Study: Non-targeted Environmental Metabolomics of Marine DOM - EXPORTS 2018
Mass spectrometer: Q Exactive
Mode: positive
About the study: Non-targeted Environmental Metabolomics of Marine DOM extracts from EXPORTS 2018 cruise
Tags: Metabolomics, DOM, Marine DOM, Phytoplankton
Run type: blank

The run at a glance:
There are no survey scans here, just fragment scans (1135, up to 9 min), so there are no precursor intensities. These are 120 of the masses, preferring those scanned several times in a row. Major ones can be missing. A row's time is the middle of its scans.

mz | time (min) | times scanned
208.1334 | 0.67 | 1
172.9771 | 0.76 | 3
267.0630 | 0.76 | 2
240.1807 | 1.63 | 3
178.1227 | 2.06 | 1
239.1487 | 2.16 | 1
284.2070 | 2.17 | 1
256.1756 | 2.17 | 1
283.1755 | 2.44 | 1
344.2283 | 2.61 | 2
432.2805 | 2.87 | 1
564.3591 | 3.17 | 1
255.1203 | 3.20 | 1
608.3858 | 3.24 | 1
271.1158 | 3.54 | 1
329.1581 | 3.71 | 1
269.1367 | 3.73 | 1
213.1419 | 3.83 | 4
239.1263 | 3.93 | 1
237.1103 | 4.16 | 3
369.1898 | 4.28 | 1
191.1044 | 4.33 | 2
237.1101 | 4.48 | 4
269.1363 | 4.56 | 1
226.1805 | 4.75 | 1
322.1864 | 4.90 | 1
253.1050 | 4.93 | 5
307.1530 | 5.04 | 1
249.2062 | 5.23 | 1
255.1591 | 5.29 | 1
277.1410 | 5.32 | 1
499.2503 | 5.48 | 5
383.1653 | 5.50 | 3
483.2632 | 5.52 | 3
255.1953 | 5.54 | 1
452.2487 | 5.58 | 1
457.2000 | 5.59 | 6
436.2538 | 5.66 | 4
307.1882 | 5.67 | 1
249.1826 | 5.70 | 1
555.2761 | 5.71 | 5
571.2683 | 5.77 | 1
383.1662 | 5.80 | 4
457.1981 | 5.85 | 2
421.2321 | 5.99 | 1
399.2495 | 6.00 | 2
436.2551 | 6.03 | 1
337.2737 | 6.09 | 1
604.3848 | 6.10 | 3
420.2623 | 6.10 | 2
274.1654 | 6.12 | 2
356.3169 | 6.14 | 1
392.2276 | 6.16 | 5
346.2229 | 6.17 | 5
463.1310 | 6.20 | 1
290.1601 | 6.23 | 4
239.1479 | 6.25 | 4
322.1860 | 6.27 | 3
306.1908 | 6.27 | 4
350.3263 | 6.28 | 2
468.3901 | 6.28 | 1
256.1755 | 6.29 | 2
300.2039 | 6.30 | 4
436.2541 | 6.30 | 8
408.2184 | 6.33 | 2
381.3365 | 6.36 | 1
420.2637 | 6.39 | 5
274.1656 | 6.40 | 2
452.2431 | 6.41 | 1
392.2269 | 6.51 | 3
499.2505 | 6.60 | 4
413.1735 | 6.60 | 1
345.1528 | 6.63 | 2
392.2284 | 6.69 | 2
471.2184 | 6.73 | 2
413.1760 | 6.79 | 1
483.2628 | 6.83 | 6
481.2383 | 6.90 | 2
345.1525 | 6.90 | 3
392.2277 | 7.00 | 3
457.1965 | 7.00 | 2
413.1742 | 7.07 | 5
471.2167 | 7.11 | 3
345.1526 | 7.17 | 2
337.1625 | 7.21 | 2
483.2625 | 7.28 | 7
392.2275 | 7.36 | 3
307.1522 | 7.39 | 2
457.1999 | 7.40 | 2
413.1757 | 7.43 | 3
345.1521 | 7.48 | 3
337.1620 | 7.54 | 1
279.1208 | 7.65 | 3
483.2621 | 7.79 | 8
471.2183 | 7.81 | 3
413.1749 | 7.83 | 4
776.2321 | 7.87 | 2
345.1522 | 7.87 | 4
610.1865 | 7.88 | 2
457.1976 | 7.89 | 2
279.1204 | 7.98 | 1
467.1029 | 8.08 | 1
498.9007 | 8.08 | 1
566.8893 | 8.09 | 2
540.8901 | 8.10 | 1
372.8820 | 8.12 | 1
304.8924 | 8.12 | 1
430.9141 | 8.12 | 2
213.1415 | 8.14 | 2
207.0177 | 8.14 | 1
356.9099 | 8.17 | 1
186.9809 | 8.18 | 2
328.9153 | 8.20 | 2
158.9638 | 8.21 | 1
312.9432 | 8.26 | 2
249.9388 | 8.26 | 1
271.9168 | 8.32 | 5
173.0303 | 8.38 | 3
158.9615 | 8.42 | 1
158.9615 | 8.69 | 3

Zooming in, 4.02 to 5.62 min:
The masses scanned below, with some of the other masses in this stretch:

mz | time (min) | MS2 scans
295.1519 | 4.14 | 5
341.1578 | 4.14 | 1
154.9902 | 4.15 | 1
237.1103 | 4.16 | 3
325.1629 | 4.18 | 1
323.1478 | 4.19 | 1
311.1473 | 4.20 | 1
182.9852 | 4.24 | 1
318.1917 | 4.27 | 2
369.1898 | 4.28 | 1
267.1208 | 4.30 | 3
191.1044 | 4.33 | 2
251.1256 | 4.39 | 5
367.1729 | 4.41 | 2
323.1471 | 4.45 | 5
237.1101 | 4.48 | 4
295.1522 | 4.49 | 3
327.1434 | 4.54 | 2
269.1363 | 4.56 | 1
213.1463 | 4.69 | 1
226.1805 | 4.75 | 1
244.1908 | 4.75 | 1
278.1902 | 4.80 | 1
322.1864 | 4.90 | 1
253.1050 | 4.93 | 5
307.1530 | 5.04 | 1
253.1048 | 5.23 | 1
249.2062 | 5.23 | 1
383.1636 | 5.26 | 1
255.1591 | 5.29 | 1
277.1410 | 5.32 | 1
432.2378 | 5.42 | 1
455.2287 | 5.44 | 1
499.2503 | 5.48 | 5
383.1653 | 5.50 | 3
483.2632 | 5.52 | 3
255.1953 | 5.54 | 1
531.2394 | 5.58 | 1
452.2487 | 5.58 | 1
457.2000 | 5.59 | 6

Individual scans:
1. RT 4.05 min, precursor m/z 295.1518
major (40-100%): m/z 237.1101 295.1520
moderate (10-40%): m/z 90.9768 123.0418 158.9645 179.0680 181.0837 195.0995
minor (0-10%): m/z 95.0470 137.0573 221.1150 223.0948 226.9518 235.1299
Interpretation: Best ion formula, uncertain: C14H24NaO5+.
Peak formulas, by exact mass:
  m/z 295.1520 C14H24NaO5+ precursor
  m/z 235.1299 C12H20NaO3+ (loss of C2H4O2)
  m/z 221.1150 C11H18NaO3+ (loss of C3H6O2)
  m/z 95.0470 C4H8NaO+

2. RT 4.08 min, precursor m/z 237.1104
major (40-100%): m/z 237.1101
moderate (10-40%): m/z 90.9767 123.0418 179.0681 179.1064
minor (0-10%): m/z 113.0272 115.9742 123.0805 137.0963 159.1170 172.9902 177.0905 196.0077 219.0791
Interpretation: Ion C11H18NaO4+, likely [M+Na]+ of C11H18O4; structure open. A better scan would help confirm this.
Peak formulas, by exact mass:
  m/z 179.1064 C11H15O2+
  m/z 177.0905 C11H13O2+
  m/z 137.0963 C9H13O+ (loss of C2H5NaO3)

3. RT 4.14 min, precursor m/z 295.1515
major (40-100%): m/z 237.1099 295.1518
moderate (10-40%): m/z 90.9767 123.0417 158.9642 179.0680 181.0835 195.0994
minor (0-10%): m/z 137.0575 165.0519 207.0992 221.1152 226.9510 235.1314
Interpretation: Best ion formula, uncertain: C14H24NaO5+.
Peak formulas, by exact mass:
  m/z 295.1518 C14H24NaO5+ precursor
  m/z 235.1314 C12H20NaO3+ (loss of C2H4O2)
  m/z 221.1152 C11H18NaO3+ (loss of C3H6O2)
  m/z 207.0992 C10H16NaO3+ (loss of C4H8O2)
  m/z 165.0519 C7H10NaO3+ (loss of C7H14O2)

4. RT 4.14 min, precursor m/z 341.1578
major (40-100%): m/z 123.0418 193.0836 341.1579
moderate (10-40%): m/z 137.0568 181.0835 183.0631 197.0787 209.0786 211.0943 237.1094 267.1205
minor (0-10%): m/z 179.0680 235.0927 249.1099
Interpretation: Ion C15H26NaO7+, likely [M+Na]+ of C15H26O7; structure open.
Peak formulas, by exact mass:
  m/z 341.1579 C15H26NaO7+ precursor
  m/z 267.1205 C12H20NaO5+ (loss of C3H6O2)
  m/z 249.1099 C12H18NaO4+ (loss of C3H8O3)
  m/z 211.0943 C9H16NaO4+ (loss of C6H10O3)
  m/z 209.0786 C9H14NaO4+ (loss of C6H12O3)
  m/z 197.0787 C8H14NaO4+ (loss of C7H12O3)
  m/z 183.0631 C7H12NaO4+ (loss of C8H14O3)

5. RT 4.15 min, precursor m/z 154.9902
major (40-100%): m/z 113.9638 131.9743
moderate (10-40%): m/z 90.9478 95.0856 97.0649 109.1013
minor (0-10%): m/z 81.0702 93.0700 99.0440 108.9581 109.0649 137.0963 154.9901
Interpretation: Reads as iron adduct ion (FeC4H7N2O+).

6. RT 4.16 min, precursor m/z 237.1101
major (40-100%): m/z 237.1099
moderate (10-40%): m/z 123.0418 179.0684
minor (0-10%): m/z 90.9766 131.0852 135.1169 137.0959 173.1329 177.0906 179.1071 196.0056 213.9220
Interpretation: Ion C11H18NaO4+, likely [M+Na]+ of C11H18O4; structure open.
Peak formulas, by exact mass:
  m/z 179.1071 C11H15O2+
  m/z 177.0906 C11H13O2+
  m/z 137.0959 C9H13O+ (loss of C2H5NaO3)
  m/z 135.1169 C10H15+ (loss of CH3NaO4)
  m/z 131.0852 C10H11+

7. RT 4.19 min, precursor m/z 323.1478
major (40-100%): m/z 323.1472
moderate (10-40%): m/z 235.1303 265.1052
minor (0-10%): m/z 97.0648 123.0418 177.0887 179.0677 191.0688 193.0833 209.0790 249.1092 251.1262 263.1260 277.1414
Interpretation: Ion C15H24NaO6+, likely [M+Na]+ of C15H24O6; structure open.
Peak formulas, by exact mass:
  m/z 323.1472 C15H24NaO6+ precursor
  m/z 277.1414 C14H22NaO4+ (loss of CH2O2)
  m/z 265.1052 C12H18NaO5+ (loss of C3H6O)
  m/z 263.1260 C13H20NaO4+ (loss of C2H4O2)
  m/z 251.1262 C12H20NaO4+ (loss of C3H4O2)
  m/z 249.1092 C12H18NaO4+ (loss of C3H6O2)
  m/z 235.1303 C12H20NaO3+ (loss of C3H4O3)
  m/z 209.0790 C9H14NaO4+ (loss of C6H10O2)
  m/z 191.0688 C9H12NaO3+ (loss of C6H12O3)
  m/z 177.0887 C9H14NaO2+ (loss of C6H10O4)
  m/z 97.0648 C6H9O+

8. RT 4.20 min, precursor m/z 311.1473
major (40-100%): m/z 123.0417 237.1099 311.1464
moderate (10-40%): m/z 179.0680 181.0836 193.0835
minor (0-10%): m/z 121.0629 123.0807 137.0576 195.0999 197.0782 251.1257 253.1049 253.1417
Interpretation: Ion C14H24NaO6+, likely [M+Na]+ of C14H24O6; structure open.
Peak formulas, by exact mass:
  m/z 311.1464 C14H24NaO6+ precursor
  m/z 253.1417 C12H22NaO4+ (loss of C2H2O2)
  m/z 253.1049 C11H18NaO5+ (loss of C3H6O)
  m/z 251.1257 C12H20NaO4+ (loss of C2H4O2)
  m/z 197.0782 C8H14NaO4+ (loss of C6H10O2)
  m/z 121.0629 C6H10NaO+ (loss of C8H14O5)

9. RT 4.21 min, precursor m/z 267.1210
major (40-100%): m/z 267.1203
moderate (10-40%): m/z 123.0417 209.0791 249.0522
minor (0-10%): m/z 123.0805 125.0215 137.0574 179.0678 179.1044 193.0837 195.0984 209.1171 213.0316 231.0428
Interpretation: Ion C12H20NaO5+, likely [M+Na]+ of C12H20O5; structure open.
Peak formulas, by exact mass:
  m/z 267.1203 C12H20NaO5+ precursor
  m/z 209.1171 C12H17O3+
  m/z 209.0791 C9H14NaO4+ (loss of C3H6O)
  m/z 179.1044 C9H16NaO2+ (loss of C3H4O3)
  m/z 125.0215 C4H6NaO3+ (loss of C8H14O2)

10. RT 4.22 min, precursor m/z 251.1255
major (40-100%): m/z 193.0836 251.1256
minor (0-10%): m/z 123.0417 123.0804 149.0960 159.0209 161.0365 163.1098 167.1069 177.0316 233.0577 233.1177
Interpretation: Ion C12H20NaO4+, likely [M+Na]+ of C12H20O4; structure open.

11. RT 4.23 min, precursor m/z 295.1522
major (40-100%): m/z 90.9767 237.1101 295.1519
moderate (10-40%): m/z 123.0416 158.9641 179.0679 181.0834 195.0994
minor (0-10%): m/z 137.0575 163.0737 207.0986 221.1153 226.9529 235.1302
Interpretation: Best ion formula, uncertain: C14H24NaO5+.
Peak formulas, by exact mass:
  m/z 295.1519 C14H24NaO5+ precursor
  m/z 235.1302 C12H20NaO3+ (loss of C2H4O2)
  m/z 221.1153 C11H18NaO3+ (loss of C3H6O2)
  m/z 207.0986 C10H16NaO3+ (loss of C4H8O2)

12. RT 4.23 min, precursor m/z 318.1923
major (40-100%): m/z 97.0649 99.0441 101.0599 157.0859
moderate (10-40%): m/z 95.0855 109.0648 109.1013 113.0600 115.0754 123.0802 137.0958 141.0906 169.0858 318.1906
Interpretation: Ion C15H28NO6+, likely [M+NH4]+ of C15H24O6; structure open.
Peak formulas, by exact mass:
  m/z 318.1906 C15H28NO6+ precursor
  m/z 169.0858 C9H13O3+ (loss of C6H15NO3)
  m/z 157.0859 C8H13O3+ (loss of C7H15NO3)
  m/z 141.0906 C8H13O2+ (loss of C7H15NO4)
  m/z 137.0958 C9H13O+ (loss of C6H15NO5)
  m/z 115.0754 C6H11O2+
  m/z 113.0600 C6H9O2+
  m/z 109.1013 C8H13+
  m/z 109.0648 C7H9O+
  m/z 101.0599 C5H9O2+
  m/z 99.0441 C5H7O2+
  m/z 97.0649 C6H9O+
  m/z 95.0855 C7H11+
Structure candidates for C15H24O6 [M+NH4]+, most likely first:
  CC=COC1C(C2COC(C)(C)O2)OC2OC(C)(C)OC21, p=11%
  not listed, p=89%

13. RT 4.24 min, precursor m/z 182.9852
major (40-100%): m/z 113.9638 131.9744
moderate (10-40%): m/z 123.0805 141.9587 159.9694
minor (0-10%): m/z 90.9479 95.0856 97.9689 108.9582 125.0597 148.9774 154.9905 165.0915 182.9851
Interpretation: Likely inorganic or metal-containing ion.

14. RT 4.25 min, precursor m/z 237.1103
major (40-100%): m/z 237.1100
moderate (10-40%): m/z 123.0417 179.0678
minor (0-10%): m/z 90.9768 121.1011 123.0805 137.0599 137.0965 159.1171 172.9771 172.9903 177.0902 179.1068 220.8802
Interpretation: Ion C11H18NaO4+, likely [M+Na]+ of C11H18O4; structure open.
Peak formulas, by exact mass:
  m/z 179.1068 C11H15O2+
  m/z 177.0902 C11H13O2+
  m/z 137.0965 C9H13O+ (loss of C2H5NaO3)
  m/z 121.1011 C9H13+ (loss of C2H5NaO4)

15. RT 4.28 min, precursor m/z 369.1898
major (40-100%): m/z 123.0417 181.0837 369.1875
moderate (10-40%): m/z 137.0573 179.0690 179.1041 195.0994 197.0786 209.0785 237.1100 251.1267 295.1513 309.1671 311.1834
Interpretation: Ion C17H30NaO7+, likely [M+Na]+ of C17H30O7; structure open.
Peak formulas, by exact mass:
  m/z 369.1875 C17H30NaO7+ precursor
  m/z 311.1834 C15H28NaO5+ (loss of C2H2O2)
  m/z 309.1671 C15H26NaO5+ (loss of C2H4O2)
  m/z 295.1513 C14H24NaO5+ (loss of C3H6O2)
  m/z 209.0785 C9H14NaO4+ (loss of C8H16O3)
  m/z 197.0786 C8H14NaO4+ (loss of C9H16O3)
  m/z 179.1041 C9H16NaO2+ (loss of C8H14O5)

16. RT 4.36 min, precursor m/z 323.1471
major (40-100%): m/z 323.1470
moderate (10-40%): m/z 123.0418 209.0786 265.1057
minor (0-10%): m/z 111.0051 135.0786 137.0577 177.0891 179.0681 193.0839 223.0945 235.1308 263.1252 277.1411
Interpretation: Ion C15H24NaO6+, likely [M+Na]+ of C15H24O6; structure open.
Peak formulas, by exact mass:
  m/z 323.1470 C15H24NaO6+ precursor
  m/z 277.1411 C14H22NaO4+ (loss of CH2O2)
  m/z 265.1057 C12H18NaO5+ (loss of C3H6O)
  m/z 263.1252 C13H20NaO4+ (loss of C2H4O2)
  m/z 235.1308 C12H20NaO3+ (loss of C3H4O3)
  m/z 223.0945 C10H16NaO4+ (loss of C5H8O2)
  m/z 209.0786 C9H14NaO4+ (loss of C6H10O2)
  m/z 177.0891 C9H14NaO2+ (loss of C6H10O4)
  m/z 135.0786 C7H12NaO+ (loss of C8H12O5)
  m/z 111.0051 C3H4NaO3+

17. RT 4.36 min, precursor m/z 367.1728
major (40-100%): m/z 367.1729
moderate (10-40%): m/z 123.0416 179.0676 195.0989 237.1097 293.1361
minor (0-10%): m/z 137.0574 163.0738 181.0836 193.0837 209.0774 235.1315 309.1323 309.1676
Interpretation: Ion C17H28NaO7+, likely [M+Na]+ of C17H28O7; structure open.
Peak formulas, by exact mass:
  m/z 367.1729 C17H28NaO7+ precursor
  m/z 309.1676 C15H26NaO5+ (loss of C2H2O2)
  m/z 293.1361 C14H22NaO5+ (loss of C3H6O2)
  m/z 235.1315 C12H20NaO3+ (loss of C5H8O4)
  m/z 163.0738 C8H12NaO2+

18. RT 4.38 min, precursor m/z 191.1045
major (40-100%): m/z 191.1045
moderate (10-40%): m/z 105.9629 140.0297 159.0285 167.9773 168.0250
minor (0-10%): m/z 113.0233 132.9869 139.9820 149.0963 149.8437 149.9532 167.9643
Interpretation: Small ions: 149.0963 C10H13O+.

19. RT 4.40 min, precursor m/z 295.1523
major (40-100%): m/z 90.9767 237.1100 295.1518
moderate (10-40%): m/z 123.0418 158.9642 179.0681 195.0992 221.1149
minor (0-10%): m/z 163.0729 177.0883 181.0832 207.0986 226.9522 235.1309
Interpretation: Best ion formula, uncertain: C14H24NaO5+.
Peak formulas, by exact mass:
  m/z 295.1518 C14H24NaO5+ precursor
  m/z 235.1309 C12H20NaO3+ (loss of C2H4O2)
  m/z 221.1149 C11H18NaO3+ (loss of C3H6O2)
  m/z 207.0986 C10H16NaO3+ (loss of C4H8O2)
  m/z 177.0883 C9H14NaO2+ (loss of C5H10O3)
  m/z 163.0729 C8H12NaO2+ (loss of C6H12O3)

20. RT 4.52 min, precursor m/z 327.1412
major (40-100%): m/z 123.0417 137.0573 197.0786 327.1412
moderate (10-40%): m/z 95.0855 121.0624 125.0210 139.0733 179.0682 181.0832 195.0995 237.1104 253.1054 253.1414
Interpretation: Best ion formula, uncertain: C14H24NaO7+.
Peak formulas, by exact mass:
  m/z 327.1412 C14H24NaO7+ precursor
  m/z 253.1414 C12H22NaO4+ (loss of C2H2O3)
  m/z 253.1054 C11H18NaO5+ (loss of C3H6O2)
  m/z 197.0786 C8H14NaO4+ (loss of C6H10O3)
  m/z 139.0733 C6H12NaO2+ (loss of C8H12O5)
  m/z 125.0210 C4H6NaO3+
  m/z 121.0624 C6H10NaO+
  m/z 95.0855 C7H11+

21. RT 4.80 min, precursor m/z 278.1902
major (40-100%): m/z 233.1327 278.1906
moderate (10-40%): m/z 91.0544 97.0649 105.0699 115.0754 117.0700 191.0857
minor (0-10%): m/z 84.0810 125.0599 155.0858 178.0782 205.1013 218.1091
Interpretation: Composition C20H24N+; not identified further. Likely class: Dibenzocycloheptenes.
Peak formulas, by exact mass:
  m/z 278.1906 C20H24N+ precursor
  m/z 233.1327 C18H17+ (loss of C2H7N)
  m/z 218.1091 C17H14+•
  m/z 205.1013 C16H13+ (loss of C4H11N)
  m/z 191.0857 C15H11+ (loss of C5H13N)
  m/z 155.0858 C12H11+ (loss of C8H13N)
  m/z 117.0700 C9H9+ (loss of C11H15N)
  m/z 105.0699 C8H9+ (loss of C12H15N)
  m/z 91.0544 C7H7+ (loss of C13H17N)
  m/z 84.0810 C5H10N+ (loss of C15H14)

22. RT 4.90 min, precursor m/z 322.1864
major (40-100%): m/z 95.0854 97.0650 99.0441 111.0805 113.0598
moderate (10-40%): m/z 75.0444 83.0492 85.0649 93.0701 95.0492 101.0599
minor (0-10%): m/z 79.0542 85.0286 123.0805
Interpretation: Ion C14H28NO7+, likely [M+NH4]+ of C14H24O7; structure open.
Peak formulas, by exact mass:
  m/z 113.0598 C6H9O2+
  m/z 111.0805 C7H11O+
  m/z 101.0599 C5H9O2+
  m/z 99.0441 C5H7O2+
  m/z 97.0650 C6H9O+
  m/z 95.0854 C7H11+
  m/z 95.0492 C6H7O+
  m/z 93.0701 C7H9+
  m/z 85.0649 C5H9O+
  m/z 85.0286 C4H5O2+
  m/z 83.0492 C5H7O+
  m/z 79.0542 C6H7+
  m/z 75.0444 C3H7O2+

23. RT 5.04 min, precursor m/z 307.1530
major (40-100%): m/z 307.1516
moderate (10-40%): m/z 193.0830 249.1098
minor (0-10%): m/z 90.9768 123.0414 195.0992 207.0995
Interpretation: Ion C15H24NaO5+, likely [M+Na]+ of C15H24O5; structure open.
Peak formulas, by exact mass:
  m/z 307.1516 C15H24NaO5+ precursor
  m/z 249.1098 C12H18NaO4+ (loss of C3H6O)
  m/z 207.0995 C10H16NaO3+ (loss of C5H8O2)

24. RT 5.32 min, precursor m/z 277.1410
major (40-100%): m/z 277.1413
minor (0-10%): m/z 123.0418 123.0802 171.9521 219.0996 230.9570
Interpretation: Composition C14H22NaO4+; not identified further.
Peak formulas, by exact mass:
  m/z 277.1413 C14H22NaO4+ precursor
  m/z 219.0996 C11H16NaO3+ (loss of C3H6O)

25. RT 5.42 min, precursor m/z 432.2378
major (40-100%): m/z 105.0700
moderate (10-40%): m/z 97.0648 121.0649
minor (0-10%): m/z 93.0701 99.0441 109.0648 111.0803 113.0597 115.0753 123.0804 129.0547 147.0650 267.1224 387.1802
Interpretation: Candidate ion formulas, none certain: C24H34NO6+, score 0.70. If C24H34NO6+: assigned ions: 387.1802 C22H27O6+, 267.1224 C14H19O5+, 147.0650 C6H11O4+, 129.0547 C6H9O3+, 121.0649 C8H9O+, 115.0753 C6H11O2+, 113.0597 C6H9O2+, 111.0803 C7H11O+, 109.0648 C7H9O+, 105.0700 C8H9+, 99.0441 C5H7O2+, 97.0648 C6H9O+, 93.0701 C7H9+.

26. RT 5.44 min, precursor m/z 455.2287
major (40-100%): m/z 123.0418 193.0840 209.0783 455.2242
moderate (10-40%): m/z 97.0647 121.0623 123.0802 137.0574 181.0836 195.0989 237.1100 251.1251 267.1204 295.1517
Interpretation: Small ions: 97.0647 C6H9O+.

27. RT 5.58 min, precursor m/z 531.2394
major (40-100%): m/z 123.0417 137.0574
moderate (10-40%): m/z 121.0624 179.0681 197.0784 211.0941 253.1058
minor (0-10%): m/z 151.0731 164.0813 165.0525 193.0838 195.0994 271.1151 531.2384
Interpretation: Candidate ion formulas, none certain: C27H40NaO7S+, score 0.13.

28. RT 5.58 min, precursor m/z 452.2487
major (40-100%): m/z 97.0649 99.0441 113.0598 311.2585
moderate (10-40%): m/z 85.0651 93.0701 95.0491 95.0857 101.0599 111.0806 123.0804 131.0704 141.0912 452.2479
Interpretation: Ion C20H38NO10+, likely [M+NH4]+ of C20H34O10; structure open. This ion alone may not settle the call.
Peak formulas, by exact mass:
  m/z 452.2479 C20H38NO10+ precursor
  m/z 311.2585 C19H35O3+ (loss of CH3NO7)
  m/z 141.0912 C8H13O2+
  m/z 131.0704 C6H11O3+
  m/z 113.0598 C6H9O2+
  m/z 111.0806 C7H11O+
  m/z 101.0599 C5H9O2+
  m/z 99.0441 C5H7O2+
  m/z 97.0649 C6H9O+
  m/z 95.0857 C7H11+
  m/z 95.0491 C6H7O+
  m/z 93.0701 C7H9+
  m/z 85.0651 C5H9O+

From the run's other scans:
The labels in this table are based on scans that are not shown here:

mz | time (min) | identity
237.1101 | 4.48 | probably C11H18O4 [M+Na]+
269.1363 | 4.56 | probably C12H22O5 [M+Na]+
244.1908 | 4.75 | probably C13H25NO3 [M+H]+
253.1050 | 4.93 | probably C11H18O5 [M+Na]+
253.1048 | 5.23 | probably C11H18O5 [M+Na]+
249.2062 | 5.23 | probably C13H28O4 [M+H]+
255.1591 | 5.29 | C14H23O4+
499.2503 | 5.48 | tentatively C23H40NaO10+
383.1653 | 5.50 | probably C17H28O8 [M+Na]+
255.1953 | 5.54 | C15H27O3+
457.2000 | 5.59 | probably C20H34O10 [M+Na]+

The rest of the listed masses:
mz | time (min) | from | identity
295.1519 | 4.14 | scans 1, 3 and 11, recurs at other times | tentatively C14H24NaO5+ (perhaps background, or a peak's tail)
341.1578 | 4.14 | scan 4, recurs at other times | probably C15H26O7 [M+Na]+ (perhaps background, or a peak's tail)
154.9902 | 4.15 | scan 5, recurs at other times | probably an iron adduct ion (perhaps background, or a peak's tail)
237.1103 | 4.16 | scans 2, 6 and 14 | probably C11H18O4 [M+Na]+
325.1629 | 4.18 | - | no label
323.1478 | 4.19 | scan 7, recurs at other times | probably C15H24O6 [M+Na]+ (perhaps background, or a peak's tail)
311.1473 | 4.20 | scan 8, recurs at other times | probably C14H24O6 [M+Na]+ (perhaps background, or a peak's tail)
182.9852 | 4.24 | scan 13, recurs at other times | probably an inorganic or metal-containing ion (perhaps background, or a peak's tail)
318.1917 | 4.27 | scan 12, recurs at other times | probably C15H24O6 [M+NH4]+ (perhaps background, or a peak's tail)
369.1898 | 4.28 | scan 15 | probably C17H30O7 [M+Na]+
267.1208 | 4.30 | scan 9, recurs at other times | probably C12H20O5 [M+Na]+ (perhaps background, or a peak's tail)
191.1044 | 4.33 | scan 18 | no label
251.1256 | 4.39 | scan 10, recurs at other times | probably C12H20O4 [M+Na]+ (perhaps background, or a peak's tail)
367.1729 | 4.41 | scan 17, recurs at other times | probably C17H28O7 [M+Na]+ (perhaps background, or a peak's tail)
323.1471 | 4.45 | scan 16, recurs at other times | probably C15H24O6 [M+Na]+ (perhaps background, or a peak's tail)
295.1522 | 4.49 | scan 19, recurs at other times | tentatively C14H24NaO5+ (perhaps background, or a peak's tail)
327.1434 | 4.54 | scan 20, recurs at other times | tentatively C14H24NaO7+ (perhaps background, or a peak's tail)
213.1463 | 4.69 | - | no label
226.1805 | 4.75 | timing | probably [M+H-H2O]+ of the molecule that gives 244.1908 (C13H25NO3)
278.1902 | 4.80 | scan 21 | C20H24N+
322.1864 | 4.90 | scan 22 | probably C14H24O7 [M+NH4]+
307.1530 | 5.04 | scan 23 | probably C15H24O5 [M+Na]+
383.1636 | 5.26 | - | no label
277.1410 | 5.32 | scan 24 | C14H22NaO4+
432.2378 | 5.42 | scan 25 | no label
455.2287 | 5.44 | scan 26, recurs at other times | no label (perhaps background, or a peak's tail)
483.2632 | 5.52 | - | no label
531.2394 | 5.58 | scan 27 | no label
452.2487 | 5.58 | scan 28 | probably C20H34O10 [M+NH4]+

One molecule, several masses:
- At 4.75 min, 2 masses probably come from one molecule, C13H25NO3: 244.1908 [M+H]+ and 226.1805 [M+H-H2O]+.